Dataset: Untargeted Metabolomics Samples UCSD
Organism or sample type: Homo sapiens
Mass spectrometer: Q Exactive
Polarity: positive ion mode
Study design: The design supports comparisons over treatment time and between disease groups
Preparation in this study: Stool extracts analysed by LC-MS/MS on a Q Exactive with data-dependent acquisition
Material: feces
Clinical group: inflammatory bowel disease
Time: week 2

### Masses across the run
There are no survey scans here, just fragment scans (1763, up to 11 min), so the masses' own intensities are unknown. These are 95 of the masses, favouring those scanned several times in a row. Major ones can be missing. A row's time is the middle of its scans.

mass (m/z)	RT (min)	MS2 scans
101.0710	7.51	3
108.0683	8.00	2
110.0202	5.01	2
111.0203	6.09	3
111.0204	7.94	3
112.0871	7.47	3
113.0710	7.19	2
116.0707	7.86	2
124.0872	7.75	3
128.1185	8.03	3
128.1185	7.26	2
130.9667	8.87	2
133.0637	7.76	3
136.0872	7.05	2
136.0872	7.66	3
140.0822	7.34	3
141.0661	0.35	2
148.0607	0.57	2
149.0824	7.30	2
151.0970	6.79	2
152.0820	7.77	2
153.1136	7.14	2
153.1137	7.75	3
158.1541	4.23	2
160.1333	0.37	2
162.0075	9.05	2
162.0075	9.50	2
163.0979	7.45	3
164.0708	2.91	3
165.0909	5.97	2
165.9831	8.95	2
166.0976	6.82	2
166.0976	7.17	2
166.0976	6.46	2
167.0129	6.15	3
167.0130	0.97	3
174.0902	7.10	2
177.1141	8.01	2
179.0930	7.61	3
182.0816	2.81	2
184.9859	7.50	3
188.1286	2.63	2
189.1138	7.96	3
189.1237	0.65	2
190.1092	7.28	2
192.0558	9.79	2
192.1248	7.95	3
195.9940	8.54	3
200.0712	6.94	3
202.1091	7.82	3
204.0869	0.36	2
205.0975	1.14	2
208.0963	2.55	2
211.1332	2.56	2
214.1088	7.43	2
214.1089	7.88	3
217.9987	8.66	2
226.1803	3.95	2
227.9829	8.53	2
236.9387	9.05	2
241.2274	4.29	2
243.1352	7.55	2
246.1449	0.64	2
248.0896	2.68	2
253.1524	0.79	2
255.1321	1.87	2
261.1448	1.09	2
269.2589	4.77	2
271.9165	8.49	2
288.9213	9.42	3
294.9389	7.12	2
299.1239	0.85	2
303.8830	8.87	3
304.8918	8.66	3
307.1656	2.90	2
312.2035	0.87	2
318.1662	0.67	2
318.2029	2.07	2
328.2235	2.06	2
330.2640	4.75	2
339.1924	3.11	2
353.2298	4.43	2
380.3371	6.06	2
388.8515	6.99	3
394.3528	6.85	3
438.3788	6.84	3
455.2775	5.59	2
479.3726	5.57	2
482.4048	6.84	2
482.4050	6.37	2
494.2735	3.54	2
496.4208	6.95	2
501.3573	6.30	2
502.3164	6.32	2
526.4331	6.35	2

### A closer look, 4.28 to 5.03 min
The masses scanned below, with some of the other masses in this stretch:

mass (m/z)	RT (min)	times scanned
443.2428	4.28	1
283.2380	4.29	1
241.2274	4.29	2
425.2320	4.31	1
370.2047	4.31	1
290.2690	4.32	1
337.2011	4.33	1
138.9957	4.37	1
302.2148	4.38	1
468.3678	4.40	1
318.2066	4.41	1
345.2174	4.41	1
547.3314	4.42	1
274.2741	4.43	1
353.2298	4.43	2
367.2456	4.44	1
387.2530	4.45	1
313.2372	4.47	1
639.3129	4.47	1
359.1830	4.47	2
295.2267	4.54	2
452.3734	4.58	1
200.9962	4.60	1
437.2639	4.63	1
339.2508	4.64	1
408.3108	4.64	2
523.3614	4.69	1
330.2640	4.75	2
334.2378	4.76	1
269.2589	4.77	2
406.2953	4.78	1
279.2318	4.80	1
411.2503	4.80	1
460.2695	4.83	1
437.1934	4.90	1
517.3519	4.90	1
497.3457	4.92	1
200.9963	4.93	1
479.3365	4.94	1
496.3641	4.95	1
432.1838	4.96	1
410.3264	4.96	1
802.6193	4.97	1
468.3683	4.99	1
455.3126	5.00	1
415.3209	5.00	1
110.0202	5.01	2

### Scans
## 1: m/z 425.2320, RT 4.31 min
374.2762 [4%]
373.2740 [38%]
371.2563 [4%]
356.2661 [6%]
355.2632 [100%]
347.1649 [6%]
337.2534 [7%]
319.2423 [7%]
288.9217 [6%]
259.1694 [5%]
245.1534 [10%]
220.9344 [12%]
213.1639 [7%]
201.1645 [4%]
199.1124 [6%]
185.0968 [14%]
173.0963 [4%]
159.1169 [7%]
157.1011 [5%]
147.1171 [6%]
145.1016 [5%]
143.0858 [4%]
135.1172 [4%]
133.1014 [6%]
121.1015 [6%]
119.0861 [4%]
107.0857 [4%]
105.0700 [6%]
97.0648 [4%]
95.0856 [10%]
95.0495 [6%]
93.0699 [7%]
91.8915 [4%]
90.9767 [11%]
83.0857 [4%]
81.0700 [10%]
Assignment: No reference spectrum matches. No formula scored well. Fragments with one fitting formula: 159.1169 C12H15+, 147.1171 C11H15+, 145.1016 C11H13+, 133.1014 C10H13+, 121.1015 C9H13+, 105.0700 C8H9+, 95.0856 C7H11+, 95.0495 C6H7O+, 93.0699 C7H9+, 81.0700 C6H9+.

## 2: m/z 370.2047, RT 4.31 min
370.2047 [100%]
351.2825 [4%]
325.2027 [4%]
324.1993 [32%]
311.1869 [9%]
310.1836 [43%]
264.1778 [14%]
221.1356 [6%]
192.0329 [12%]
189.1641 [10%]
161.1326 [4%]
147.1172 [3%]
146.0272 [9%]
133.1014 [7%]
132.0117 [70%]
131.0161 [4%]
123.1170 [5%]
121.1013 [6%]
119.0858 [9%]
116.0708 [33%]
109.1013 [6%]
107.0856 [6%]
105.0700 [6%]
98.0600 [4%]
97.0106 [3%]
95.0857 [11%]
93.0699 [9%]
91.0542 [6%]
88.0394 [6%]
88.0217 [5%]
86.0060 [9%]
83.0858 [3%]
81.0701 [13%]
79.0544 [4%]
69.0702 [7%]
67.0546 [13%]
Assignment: Likely formula C19H31NO4S ([M+H]+, ion C19H32NO4S+). (p = 0.88). Class: Carboxylic acids and derivatives.
Peak formulas, by exact mass: 67.0546 = C5H7+ | 69.0702 = C5H9+ | 79.0544 = C6H7+ | 81.0701 = C6H9+ | 83.0858 = C6H11+ | 86.0060 = C3H4NS+ | 88.0217 = C3H6NS+ | 88.0394 = C3H6NO2+ | 91.0542 = C7H7+ | 93.0699 = C7H9+ | 95.0857 = C7H11+ | 97.0106 = C5H5S+ | 98.0600 = C5H8NO+ | 105.0700 = C8H9+ | 107.0856 = C8H11+ | 109.1013 = C8H13+ | 116.0708 = C5H10NO2+ | 119.0858 = C9H11+ | 121.1013 = C9H13+ | 123.1170 = C9H15+ | 131.0161 = C5H7O2S+ | 132.0117 = C4H6NO2S+ | 133.1014 = C10H13+ | 146.0272 = C5H8NO2S+ | 147.1172 = C11H15+ | 161.1326 = C12H17+ | 189.1641 = C14H21+ | 192.0329 = C6H10NO4S+ | 264.1778 = C16H26NS+ | 310.1836 = C17H28NO2S+ (C2H4O2 lost) | 324.1993 = C18H30NO2S+ (CH2O2 lost) | 370.2047 = C19H32NO4S+ precursor

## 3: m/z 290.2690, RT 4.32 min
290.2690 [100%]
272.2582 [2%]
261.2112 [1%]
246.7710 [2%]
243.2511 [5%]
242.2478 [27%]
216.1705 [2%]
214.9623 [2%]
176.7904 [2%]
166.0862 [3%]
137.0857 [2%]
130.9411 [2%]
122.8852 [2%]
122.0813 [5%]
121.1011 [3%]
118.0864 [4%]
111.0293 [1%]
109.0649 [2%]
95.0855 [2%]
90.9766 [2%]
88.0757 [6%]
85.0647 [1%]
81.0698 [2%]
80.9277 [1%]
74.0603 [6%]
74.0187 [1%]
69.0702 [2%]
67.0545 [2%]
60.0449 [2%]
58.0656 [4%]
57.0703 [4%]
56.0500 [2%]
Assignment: Ion formula C16H36NO3+; adduct and structure open. (p = 0.99).
Peak formulas, by exact mass: 56.0500 = C3H6N+ | 57.0703 = C4H9+ | 58.0656 = C3H8N+ | 60.0449 = C2H6NO+ | 67.0545 = C5H7+ | 69.0702 = C5H9+ | 74.0603 = C3H8NO+ | 81.0698 = C6H9+ | 85.0647 = C5H9O+ | 88.0757 = C4H10NO+ | 95.0855 = C7H11+ | 109.0649 = C7H9O+ | 118.0864 = C5H12NO2+ | 121.1011 = C9H13+ | 122.0813 = C4H12NO3+ | 242.2478 = C15H32NO+ (CH4O2 lost) | 272.2582 = C16H34NO2+ (H2O lost) | 290.2690 = C16H36NO3+ precursor

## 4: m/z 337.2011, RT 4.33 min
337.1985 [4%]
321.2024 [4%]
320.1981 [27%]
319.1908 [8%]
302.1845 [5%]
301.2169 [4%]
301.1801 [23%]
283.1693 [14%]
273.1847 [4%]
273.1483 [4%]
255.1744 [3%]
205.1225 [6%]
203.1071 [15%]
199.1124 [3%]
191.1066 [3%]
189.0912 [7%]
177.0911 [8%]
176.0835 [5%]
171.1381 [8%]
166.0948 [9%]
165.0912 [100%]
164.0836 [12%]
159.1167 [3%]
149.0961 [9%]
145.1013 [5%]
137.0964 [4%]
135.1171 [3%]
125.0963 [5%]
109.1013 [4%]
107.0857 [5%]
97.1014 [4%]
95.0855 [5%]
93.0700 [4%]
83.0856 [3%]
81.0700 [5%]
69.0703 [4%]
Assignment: Ion formula C19H29O5+; adduct and structure open. (p = 0.99).
Peak formulas, by exact mass: 81.0700 = C6H9+ | 93.0700 = C7H9+ | 95.0855 = C7H11+ | 107.0857 = C8H11+ | 125.0963 = C8H13O+ | 145.1013 = C11H13+ | 149.0961 = C10H13O+ | 164.0836 = C10H12O2+• | 165.0912 = C10H13O2+ | 171.1381 = C10H19O2+ | 177.0911 = C11H13O2+ | 189.0912 = C12H13O2+ | 203.1071 = C13H15O2+ | 205.1225 = C13H17O2+ | 273.1847 = C18H25O2+ (CH2O2 + H2O lost) | 283.1693 = C19H23O2+ (3 H2O lost) | 301.1801 = C19H25O3+ (2 H2O lost) | 319.1908 = C19H27O4+ (H2O lost) | 320.1981 = C19H28O4+• | 337.1985 = C19H29O5+ precursor

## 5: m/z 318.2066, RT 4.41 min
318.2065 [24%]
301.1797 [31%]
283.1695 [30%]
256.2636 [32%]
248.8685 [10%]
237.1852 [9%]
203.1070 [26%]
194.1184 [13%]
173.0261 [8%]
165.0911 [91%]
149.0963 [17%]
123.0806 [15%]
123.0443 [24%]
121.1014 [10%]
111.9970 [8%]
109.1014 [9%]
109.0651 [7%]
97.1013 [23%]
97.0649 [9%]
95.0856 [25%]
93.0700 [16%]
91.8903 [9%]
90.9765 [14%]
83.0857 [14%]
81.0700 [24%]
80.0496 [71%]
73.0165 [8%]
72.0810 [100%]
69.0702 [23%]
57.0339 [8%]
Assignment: Ion formula C19H28NO3+; adduct and structure open. (p = 0.98).
Peak formulas, by exact mass: 57.0339 = C3H5O+ | 69.0702 = C5H9+ | 81.0700 = C6H9+ | 83.0857 = C6H11+ | 93.0700 = C7H9+ | 95.0856 = C7H11+ | 97.0649 = C6H9O+ | 97.1013 = C7H13+ | 109.0651 = C7H9O+ | 109.1014 = C8H13+ | 121.1014 = C9H13+ | 123.0443 = C7H7O2+ | 123.0806 = C8H11O+ | 149.0963 = C10H13O+ | 165.0911 = C10H13O2+ | 194.1184 = C11H16NO2+ | 203.1070 = C13H15O2+ | 237.1852 = C15H25O2+ (C4H3NO lost) | 283.1695 = C19H23O2+ (H2O + NH3 lost) | 301.1797 = C19H25O3+ (NH3 lost) | 318.2065 = C19H28NO3+ precursor

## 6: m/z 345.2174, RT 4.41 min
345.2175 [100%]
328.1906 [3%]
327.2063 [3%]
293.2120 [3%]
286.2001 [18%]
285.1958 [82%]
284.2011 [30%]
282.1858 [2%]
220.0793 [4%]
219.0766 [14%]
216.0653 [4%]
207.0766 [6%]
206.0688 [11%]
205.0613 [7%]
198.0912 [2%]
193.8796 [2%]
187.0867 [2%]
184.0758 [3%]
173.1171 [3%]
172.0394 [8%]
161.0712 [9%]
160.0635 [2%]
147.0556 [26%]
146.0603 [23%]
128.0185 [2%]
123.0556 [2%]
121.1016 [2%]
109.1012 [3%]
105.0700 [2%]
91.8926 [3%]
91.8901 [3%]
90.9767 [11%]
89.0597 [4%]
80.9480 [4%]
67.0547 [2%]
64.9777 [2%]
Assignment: Likely formula C20H28N2O3 ([M+H]+, ion C20H29N2O3+). (p = 0.84).
Peak formulas, by exact mass: 109.1012 = C8H13+ | 146.0603 = C9H8NO+ | 147.0556 = C8H7N2O+ | 161.0712 = C9H9N2O+ | 172.0394 = C10H6NO2+ | 205.0613 = C10H9N2O3+ | 206.0688 = C10H10N2O3+• | 207.0766 = C10H11N2O3+ | 216.0653 = C12H10NO3+ | 219.0766 = C11H11N2O3+ | 284.2011 = C19H26NO+ (CH3NO2 lost) | 285.1958 = C18H25N2O+ (C2H4O2 lost) | 345.2175 = C20H29N2O3+ precursor

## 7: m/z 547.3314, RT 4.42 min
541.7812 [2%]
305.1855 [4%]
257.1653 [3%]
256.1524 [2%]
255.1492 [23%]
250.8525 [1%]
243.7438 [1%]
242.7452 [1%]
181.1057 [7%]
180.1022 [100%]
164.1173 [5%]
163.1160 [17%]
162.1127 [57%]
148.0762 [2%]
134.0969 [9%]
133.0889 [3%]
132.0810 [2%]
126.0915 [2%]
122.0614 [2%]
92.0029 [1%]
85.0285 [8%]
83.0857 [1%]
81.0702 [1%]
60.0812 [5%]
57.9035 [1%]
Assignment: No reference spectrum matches. No formula scored well. Fragments with one fitting formula: 162.1127 C7H16NO3+, 134.0969 C9H12N+, 85.0285 C4H5O2+.

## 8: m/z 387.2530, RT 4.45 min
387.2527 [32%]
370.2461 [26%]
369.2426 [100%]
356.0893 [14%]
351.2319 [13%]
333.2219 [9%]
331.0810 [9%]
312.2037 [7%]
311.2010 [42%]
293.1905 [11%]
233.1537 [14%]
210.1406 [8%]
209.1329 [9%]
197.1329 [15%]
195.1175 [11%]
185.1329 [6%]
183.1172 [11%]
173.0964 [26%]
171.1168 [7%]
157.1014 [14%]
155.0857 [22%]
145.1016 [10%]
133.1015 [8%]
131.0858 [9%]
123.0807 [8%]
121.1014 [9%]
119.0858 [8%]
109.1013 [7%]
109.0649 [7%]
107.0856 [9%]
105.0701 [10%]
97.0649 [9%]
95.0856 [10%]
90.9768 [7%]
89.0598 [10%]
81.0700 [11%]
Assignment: Ion formula C24H35O4+; adduct and structure open. (p = 1.00).
Peak formulas, by exact mass: 81.0700 = C6H9+ | 95.0856 = C7H11+ | 97.0649 = C6H9O+ | 105.0701 = C8H9+ | 107.0856 = C8H11+ | 109.0649 = C7H9O+ | 109.1013 = C8H13+ | 119.0858 = C9H11+ | 121.1014 = C9H13+ | 123.0807 = C8H11O+ | 131.0858 = C10H11+ | 133.1015 = C10H13+ | 145.1016 = C11H13+ | 155.0857 = C12H11+ | 157.1014 = C12H13+ | 171.1168 = C13H15+ | 173.0964 = C12H13O+ | 183.1172 = C14H15+ | 185.1329 = C14H17+ | 195.1175 = C15H15+ | 197.1329 = C15H17+ | 209.1329 = C16H17+ | 233.1537 = C15H21O2+ | 293.1905 = C21H25O+ | 311.2010 = C21H27O2+ (C3H8O2 lost) | 333.2219 = C24H29O+ (3 H2O lost) | 351.2319 = C24H31O2+ (2 H2O lost) | 369.2426 = C24H33O3+ (H2O lost) | 387.2527 = C24H35O4+ precursor

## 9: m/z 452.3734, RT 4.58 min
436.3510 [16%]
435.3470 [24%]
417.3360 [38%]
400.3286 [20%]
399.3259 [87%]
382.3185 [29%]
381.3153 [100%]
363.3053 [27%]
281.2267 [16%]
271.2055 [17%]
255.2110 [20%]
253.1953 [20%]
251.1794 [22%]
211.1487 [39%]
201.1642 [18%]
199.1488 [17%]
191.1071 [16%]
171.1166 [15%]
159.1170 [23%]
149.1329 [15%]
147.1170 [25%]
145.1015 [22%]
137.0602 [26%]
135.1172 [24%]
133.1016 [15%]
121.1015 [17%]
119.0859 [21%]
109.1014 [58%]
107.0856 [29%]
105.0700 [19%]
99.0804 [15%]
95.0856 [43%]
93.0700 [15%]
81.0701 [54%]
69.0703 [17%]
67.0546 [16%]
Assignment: Ion formula C27H50NO4+; adduct and structure open. (p = 1.00). Class: Steroids and steroid derivatives.
Peak formulas, by exact mass: 67.0546 = C5H7+ | 69.0703 = C5H9+ | 81.0701 = C6H9+ | 93.0700 = C7H9+ | 95.0856 = C7H11+ | 99.0804 = C6H11O+ | 105.0700 = C8H9+ | 107.0856 = C8H11+ | 109.1014 = C8H13+ | 119.0859 = C9H11+ | 121.1015 = C9H13+ | 133.1016 = C10H13+ | 135.1172 = C10H15+ | 137.0602 = C8H9O2+ | 145.1015 = C11H13+ | 147.1170 = C11H15+ | 149.1329 = C11H17+ | 159.1170 = C12H15+ | 171.1166 = C13H15+ | 191.1071 = C12H15O2+ | 199.1488 = C15H19+ | 201.1642 = C15H21+ | 211.1487 = C16H19+ | 363.3053 = C27H39+ | 381.3153 = C27H41O+ | 399.3259 = C27H43O2+ (2 H2O + NH3 lost) | 417.3360 = C27H45O3+ (H2O + NH3 lost) | 435.3470 = C27H47O4+ (NH3 lost)

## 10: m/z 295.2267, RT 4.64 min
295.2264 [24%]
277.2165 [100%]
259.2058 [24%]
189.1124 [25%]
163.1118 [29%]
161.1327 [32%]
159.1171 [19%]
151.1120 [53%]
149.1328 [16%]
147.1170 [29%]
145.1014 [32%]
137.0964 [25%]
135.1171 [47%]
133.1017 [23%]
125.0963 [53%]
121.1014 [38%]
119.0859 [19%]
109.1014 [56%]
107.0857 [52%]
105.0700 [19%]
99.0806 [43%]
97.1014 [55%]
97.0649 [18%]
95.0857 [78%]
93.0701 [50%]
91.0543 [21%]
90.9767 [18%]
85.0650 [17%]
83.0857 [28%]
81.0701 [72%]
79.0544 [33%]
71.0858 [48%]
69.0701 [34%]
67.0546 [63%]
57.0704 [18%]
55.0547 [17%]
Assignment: Ion formula C18H31O3+; adduct and structure open. (p = 1.00).
Peak formulas, by exact mass: 55.0547 = C4H7+ | 57.0704 = C4H9+ | 67.0546 = C5H7+ | 69.0701 = C5H9+ | 71.0858 = C5H11+ | 79.0544 = C6H7+ | 81.0701 = C6H9+ | 83.0857 = C6H11+ | 85.0650 = C5H9O+ | 91.0543 = C7H7+ | 93.0701 = C7H9+ | 95.0857 = C7H11+ | 97.0649 = C6H9O+ | 97.1014 = C7H13+ | 99.0806 = C6H11O+ | 105.0700 = C8H9+ | 107.0857 = C8H11+ | 109.1014 = C8H13+ | 119.0859 = C9H11+ | 121.1014 = C9H13+ | 125.0963 = C8H13O+ | 133.1017 = C10H13+ | 135.1171 = C10H15+ | 137.0964 = C9H13O+ | 145.1014 = C11H13+ | 147.1170 = C11H15+ | 149.1328 = C11H17+ | 151.1120 = C10H15O+ | 159.1171 = C12H15+ | 161.1327 = C12H17+ | 163.1118 = C11H15O+ | 259.2058 = C18H27O+ (2 H2O lost) | 277.2165 = C18H29O2+ (H2O lost) | 295.2264 = C18H31O3+ precursor

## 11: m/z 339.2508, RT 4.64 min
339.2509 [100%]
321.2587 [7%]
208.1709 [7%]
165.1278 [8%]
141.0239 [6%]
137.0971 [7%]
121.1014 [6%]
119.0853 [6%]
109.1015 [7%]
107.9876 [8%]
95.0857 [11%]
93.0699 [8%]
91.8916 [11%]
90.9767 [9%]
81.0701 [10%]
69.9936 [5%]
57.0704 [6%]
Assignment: Likely formula C18H36O4 ([M+Na]+, ion C18H36NaO4+). (p = 0.93). Class: Fatty Acyls. This ion alone may not settle the call.
Peak formulas, by exact mass: 57.0704 = C4H9+ | 81.0701 = C6H9+ | 93.0699 = C7H9+ | 95.0857 = C7H11+ | 109.1015 = C8H13+ | 119.0853 = C9H11+ | 121.1014 = C9H13+ | 137.0971 = C9H13O+ | 165.1278 = C11H17O+ | 339.2509 = C18H36NaO4+ precursor

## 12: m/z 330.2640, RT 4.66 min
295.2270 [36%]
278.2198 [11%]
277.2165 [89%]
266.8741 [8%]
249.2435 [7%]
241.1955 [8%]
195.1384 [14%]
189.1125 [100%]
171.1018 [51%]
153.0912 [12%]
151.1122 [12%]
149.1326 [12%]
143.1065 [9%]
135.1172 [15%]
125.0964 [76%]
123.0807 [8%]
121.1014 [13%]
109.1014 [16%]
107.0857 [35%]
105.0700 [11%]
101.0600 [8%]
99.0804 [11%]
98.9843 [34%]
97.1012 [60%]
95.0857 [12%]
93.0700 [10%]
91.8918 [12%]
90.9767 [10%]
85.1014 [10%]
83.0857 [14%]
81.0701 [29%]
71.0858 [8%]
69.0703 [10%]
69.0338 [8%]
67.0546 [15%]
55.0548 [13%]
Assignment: Likely formula C18H32O4 ([M+NH4]+, ion C18H36NO4+). (p = 0.96). Class: Fatty Acyls.
Peak formulas, by exact mass: 55.0548 = C4H7+ | 67.0546 = C5H7+ | 69.0338 = C4H5O+ | 69.0703 = C5H9+ | 71.0858 = C5H11+ | 81.0701 = C6H9+ | 83.0857 = C6H11+ | 85.1014 = C6H13+ | 93.0700 = C7H9+ | 95.0857 = C7H11+ | 97.1012 = C7H13+ | 99.0804 = C6H11O+ | 101.0600 = C5H9O2+ | 105.0700 = C8H9+ | 107.0857 = C8H11+ | 109.1014 = C8H13+ | 121.1014 = C9H13+ | 123.0807 = C8H11O+ | 125.0964 = C8H13O+ | 135.1172 = C10H15+ | 143.1065 = C8H15O2+ | 149.1326 = C11H17+ | 151.1122 = C10H15O+ | 153.0912 = C9H13O2+ | 171.1018 = C9H15O3+ | 189.1125 = C9H17O4+ | 241.1955 = C18H25+ | 277.2165 = C18H29O2+ (2 H2O + NH3 lost) | 295.2270 = C18H31O3+ (H2O + NH3 lost)

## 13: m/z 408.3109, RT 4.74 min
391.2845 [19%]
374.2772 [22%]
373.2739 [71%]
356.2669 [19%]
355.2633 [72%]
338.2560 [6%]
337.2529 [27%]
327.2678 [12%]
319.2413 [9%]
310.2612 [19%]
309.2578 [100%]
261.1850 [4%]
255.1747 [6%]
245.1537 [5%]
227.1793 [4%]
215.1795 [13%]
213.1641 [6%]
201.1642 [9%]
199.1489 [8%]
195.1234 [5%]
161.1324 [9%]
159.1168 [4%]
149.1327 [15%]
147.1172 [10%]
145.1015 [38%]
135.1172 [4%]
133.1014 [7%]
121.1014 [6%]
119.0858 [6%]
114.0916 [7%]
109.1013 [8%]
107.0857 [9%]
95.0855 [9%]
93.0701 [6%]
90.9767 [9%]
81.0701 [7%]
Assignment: Ion formula C24H42NO4+; adduct and structure open. (p = 1.00).
Peak formulas, by exact mass: 81.0701 = C6H9+ | 93.0701 = C7H9+ | 95.0855 = C7H11+ | 107.0857 = C8H11+ | 109.1013 = C8H13+ | 119.0858 = C9H11+ | 121.1014 = C9H13+ | 133.1014 = C10H13+ | 135.1172 = C10H15+ | 145.1015 = C11H13+ | 147.1172 = C11H15+ | 149.1327 = C11H17+ | 159.1168 = C12H15+ | 161.1324 = C12H17+ | 199.1489 = C15H19+ | 201.1642 = C15H21+ | 213.1641 = C16H21+ | 215.1795 = C16H23+ | 261.1850 = C17H25O2+ | 309.2578 = C23H33+ | 327.2678 = C23H35O+ | 337.2529 = C24H33O+ | 355.2633 = C24H35O2+ (2 H2O + NH3 lost) | 373.2739 = C24H37O3+ (H2O + NH3 lost) | 391.2845 = C24H39O4+ (NH3 lost)

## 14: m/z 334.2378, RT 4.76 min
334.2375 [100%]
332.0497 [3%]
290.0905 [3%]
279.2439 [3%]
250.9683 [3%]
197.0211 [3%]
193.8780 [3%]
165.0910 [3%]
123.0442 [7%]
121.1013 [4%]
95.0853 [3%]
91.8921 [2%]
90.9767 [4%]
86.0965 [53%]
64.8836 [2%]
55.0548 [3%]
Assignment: Likely formula C20H31NO3 ([M+H]+, ion C20H32NO3+). (p = 0.91).
Structure candidates for C20H31NO3 [M+H]+, most likely first: O=C(CCCCCCCCc1ccc(O)c(O)c1)N1CCCCC1 (in silico): 0.22 | something else: 0.78
Peak formulas, by exact mass: 55.0548 = C4H7+ | 86.0965 = C5H12N+ | 95.0853 = C7H11+ | 121.1013 = C9H13+ | 123.0442 = C7H7O2+ | 165.0910 = C10H13O2+ | 334.2375 = C20H32NO3+ precursor

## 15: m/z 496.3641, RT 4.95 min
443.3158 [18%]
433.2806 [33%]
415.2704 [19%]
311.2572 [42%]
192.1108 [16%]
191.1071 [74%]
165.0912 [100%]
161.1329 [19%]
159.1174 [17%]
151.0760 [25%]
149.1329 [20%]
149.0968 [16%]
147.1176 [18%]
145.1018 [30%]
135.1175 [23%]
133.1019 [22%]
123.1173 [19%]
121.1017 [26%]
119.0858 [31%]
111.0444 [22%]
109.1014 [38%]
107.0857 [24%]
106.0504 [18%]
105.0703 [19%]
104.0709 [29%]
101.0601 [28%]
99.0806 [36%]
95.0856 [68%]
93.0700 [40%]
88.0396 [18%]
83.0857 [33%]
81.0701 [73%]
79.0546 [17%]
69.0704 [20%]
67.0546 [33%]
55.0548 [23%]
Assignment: Ion formula C28H50NO6+; adduct and structure open. (p = 0.98).
Peak formulas, by exact mass: 55.0548 = C4H7+ | 67.0546 = C5H7+ | 69.0704 = C5H9+ | 79.0546 = C6H7+ | 81.0701 = C6H9+ | 83.0857 = C6H11+ | 93.0700 = C7H9+ | 95.0856 = C7H11+ | 99.0806 = C6H11O+ | 101.0601 = C5H9O2+ | 105.0703 = C8H9+ | 107.0857 = C8H11+ | 109.1014 = C8H13+ | 111.0444 = C6H7O2+ | 119.0858 = C9H11+ | 121.1017 = C9H13+ | 123.1173 = C9H15+ | 133.1019 = C10H13+ | 135.1175 = C10H15+ | 145.1018 = C11H13+ | 147.1176 = C11H15+ | 149.0968 = C10H13O+ | 149.1329 = C11H17+ | 151.0760 = C9H11O2+ | 159.1174 = C12H15+ | 161.1329 = C12H17+ | 165.0912 = C10H13O2+ | 191.1071 = C12H15O2+ | 443.3158 = C28H43O4+ (2 H2O + NH3 lost)

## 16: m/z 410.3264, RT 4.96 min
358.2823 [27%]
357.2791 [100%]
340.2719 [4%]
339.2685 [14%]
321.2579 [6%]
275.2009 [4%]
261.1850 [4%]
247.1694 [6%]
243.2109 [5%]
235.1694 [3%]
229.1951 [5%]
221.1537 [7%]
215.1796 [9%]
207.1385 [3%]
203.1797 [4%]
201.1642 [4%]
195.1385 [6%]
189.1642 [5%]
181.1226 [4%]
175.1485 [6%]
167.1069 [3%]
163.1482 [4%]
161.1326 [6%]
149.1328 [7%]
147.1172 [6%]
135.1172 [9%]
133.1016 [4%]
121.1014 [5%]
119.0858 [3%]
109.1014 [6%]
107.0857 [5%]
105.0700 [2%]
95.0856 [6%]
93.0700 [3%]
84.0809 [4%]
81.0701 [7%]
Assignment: [M+NH4]+ of Deoxycholic acid (C24H40O4); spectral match. CC(CCC(=O)O)C1CCC2C3CCC4CC(O)CCC4(C)C3CC(O)C12C Ambiguous: ChenoDeoxyCholic acid (CC(CCC(=O)O)C1CCC2C3C(O)CC4CC(O)CCC4(C)C3CCC12C) fits too.
Peak formulas, by exact mass: 81.0701 = C6H9+ | 93.0700 = C7H9+ | 95.0856 = C7H11+ | 105.0700 = C8H9+ | 107.0857 = C8H11+ | 109.1014 = C8H13+ | 119.0858 = C9H11+ | 121.1014 = C9H13+ | 133.1016 = C10H13+ | 135.1172 = C10H15+ | 147.1172 = C11H15+ | 149.1328 = C11H17+ | 161.1326 = C12H17+ | 163.1482 = C12H19+ | 175.1485 = C13H19+ | 181.1226 = C11H17O2+ | 189.1642 = C14H21+ | 195.1385 = C12H19O2+ | 201.1642 = C15H21+ | 215.1796 = C16H23+ | 221.1537 = C14H21O2+ | 321.2579 = C24H33+ | 339.2685 = C24H35O+ | 357.2791 = C24H37O2+ (2 H2O + NH3 lost)

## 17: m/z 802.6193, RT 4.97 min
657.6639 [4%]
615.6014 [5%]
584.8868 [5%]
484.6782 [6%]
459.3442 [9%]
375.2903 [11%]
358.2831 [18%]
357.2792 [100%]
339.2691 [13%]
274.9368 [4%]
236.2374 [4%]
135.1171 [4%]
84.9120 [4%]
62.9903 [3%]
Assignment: Comes out with scan 16, and the two masses fit one molecule, C24H40O4, as [M+NH4]+ there and [2M+NH4]+ here. That would make the ion C48H84NO8+.
Peak formulas, by exact mass: 135.1171 = C10H15+ | 236.2374 = C16H30N+ | 339.2691 = C24H35O+ | 357.2792 = C24H37O2+ | 375.2903 = C24H39O3+

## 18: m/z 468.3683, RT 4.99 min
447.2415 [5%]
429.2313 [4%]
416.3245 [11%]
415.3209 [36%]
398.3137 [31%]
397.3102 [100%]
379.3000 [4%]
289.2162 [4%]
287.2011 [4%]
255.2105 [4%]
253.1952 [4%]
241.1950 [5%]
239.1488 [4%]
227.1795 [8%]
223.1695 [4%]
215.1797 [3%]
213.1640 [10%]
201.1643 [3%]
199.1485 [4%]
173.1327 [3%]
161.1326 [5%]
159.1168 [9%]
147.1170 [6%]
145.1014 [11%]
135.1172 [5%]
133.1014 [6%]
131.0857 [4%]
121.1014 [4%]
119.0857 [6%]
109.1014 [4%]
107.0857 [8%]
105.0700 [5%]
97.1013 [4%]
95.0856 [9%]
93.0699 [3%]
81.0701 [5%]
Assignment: Tentatively trihydroxycholestanoic acid, CC(CCCC(C)C1CCC2C3C(O)CC4CC(O)CCC4(C)C3CC(O)C12C)C(=O)O (C27H46O5, [M+NH4]+). (p = 0.67). Class: Steroids and steroid derivatives.
Structure candidates for C27H46O5 [M+NH4]+, most likely first: trihydroxycholestanoic acid, CC(CCCC(C)C1CCC2C3C(O)CC4CC(O)CCC4(C)C3CC(O)C12C)C(=O)O: 0.67 | CC(CCCC(C)C1CC(O)C2C3C(O)CC4CC(O)CCC4(C)C3CCC12C)C(=O)O: 0.03 | something else: 0.30
Peak formulas, by exact mass: 81.0701 = C6H9+ | 95.0856 = C7H11+ | 97.1013 = C7H13+ | 105.0700 = C8H9+ | 107.0857 = C8H11+ | 119.0857 = C9H11+ | 133.1014 = C10H13+ | 135.1172 = C10H15+ | 145.1014 = C11H13+ | 147.1170 = C11H15+ | 159.1168 = C12H15+ | 161.1326 = C12H17+ | 213.1640 = C16H21+ | 227.1795 = C17H23+ | 241.1950 = C18H25+ | 253.1952 = C19H25+ | 379.3000 = C27H39O+ | 397.3102 = C27H41O2+ | 415.3209 = C27H43O3+ (2 H2O + NH3 lost)

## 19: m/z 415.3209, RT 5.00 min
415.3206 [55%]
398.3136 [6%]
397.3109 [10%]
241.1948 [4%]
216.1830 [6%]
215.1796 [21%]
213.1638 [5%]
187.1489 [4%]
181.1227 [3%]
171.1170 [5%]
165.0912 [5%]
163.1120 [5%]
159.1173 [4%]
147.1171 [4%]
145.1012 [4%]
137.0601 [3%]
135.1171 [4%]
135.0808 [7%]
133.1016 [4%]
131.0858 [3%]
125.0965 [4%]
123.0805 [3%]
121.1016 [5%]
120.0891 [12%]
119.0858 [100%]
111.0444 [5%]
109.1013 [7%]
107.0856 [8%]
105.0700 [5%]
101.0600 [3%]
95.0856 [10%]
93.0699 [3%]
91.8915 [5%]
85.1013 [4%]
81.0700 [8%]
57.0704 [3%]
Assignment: Elutes with scan 18, and the two masses fit one molecule, C27H46O5, as [M+NH4]+ there and [M+H-2H2O]+ here. So this ion is probably C27H43O3+.
Peak formulas, by exact mass: 81.0700 = C6H9+ | 95.0856 = C7H11+ | 105.0700 = C8H9+ | 107.0856 = C8H11+ | 109.1013 = C8H13+ | 111.0444 = C6H7O2+ | 119.0858 = C9H11+ | 121.1016 = C9H13+ | 133.1016 = C10H13+ | 135.0808 = C9H11O+ | 145.1012 = C11H13+ | 147.1171 = C11H15+ | 163.1120 = C11H15O+ | 165.0912 = C10H13O2+ | 171.1170 = C13H15+ | 213.1638 = C16H21+ | 215.1796 = C16H23+ | 241.1948 = C18H25+ | 397.3109 = C27H41O2+ (H2O lost) | 415.3206 = C27H43O3+ precursor

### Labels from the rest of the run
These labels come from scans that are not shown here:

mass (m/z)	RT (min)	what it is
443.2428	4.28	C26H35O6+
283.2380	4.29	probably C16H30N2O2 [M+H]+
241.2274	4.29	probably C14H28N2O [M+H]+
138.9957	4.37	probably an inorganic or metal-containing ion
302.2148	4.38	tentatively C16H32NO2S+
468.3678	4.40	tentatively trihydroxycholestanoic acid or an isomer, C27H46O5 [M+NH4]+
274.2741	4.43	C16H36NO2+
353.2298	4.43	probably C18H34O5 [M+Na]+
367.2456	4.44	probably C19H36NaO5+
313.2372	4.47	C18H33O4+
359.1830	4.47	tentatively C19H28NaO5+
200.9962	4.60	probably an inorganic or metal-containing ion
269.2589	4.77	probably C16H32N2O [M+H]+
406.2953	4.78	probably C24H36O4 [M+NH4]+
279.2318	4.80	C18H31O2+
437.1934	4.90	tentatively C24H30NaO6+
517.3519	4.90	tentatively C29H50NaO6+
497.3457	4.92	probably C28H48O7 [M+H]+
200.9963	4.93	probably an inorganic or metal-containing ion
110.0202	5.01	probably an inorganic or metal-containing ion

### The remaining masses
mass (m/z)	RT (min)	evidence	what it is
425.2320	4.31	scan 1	unknown
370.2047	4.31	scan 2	probably C19H31NO4S [M+H]+
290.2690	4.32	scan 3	C16H36NO3+
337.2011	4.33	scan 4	C19H29O5+
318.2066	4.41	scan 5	C19H28NO3+
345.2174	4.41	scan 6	probably C20H28N2O3 [M+H]+
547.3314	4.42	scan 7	unknown
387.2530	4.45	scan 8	C24H35O4+
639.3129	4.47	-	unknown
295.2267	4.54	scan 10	C18H31O3+
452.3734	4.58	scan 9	C27H50NO4+
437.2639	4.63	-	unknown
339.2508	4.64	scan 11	probably C18H36O4 [M+Na]+
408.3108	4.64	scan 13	C24H42NO4+
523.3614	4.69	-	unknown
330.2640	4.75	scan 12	probably C18H32O4 [M+NH4]+
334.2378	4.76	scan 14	probably C20H31NO3 [M+H]+
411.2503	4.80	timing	probably [M+Na]+ of the molecule that gives 406.2953 (C24H36O4)
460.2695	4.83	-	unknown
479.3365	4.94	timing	probably [M+H-H2O]+ of the molecule that gives 497.3457 (C28H48O7)
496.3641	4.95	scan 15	C28H50NO6+
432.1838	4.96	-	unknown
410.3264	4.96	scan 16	putatively Deoxycholic acid or an isomer, C24H40O4 [M+NH4]+
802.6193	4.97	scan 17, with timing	probably [2M+NH4]+ of the molecule that gives 410.3264 (putatively Deoxycholic acid or an isomer)
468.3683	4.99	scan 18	tentatively trihydroxycholestanoic acid, C27H46O5 [M+NH4]+
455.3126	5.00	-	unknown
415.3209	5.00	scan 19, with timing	probably [M+H-2H2O]+ of the molecule that gives 468.3683 (tentatively trihydroxycholestanoic acid)

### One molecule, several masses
- At 4.78 min, 2 masses probably come from one molecule, C24H36O4: 406.2953 [M+NH4]+ and 411.2503 [M+Na]+.
- At 4.92 min, 2 masses probably come from one molecule, C28H48O7: 497.3457 [M+H]+ and 479.3365 [M+H-H2O]+.
- At 4.96 min, 2 masses probably come from one molecule, putatively Deoxycholic acid or an isomer (C24H40O4): 410.3264 [M+NH4]+ and 802.6193 [2M+NH4]+.
- At 4.99 min, 2 masses probably come from one molecule, tentatively trihydroxycholestanoic acid (C27H46O5): 468.3683 [M+NH4]+ and 415.3209 [M+H-2H2O]+.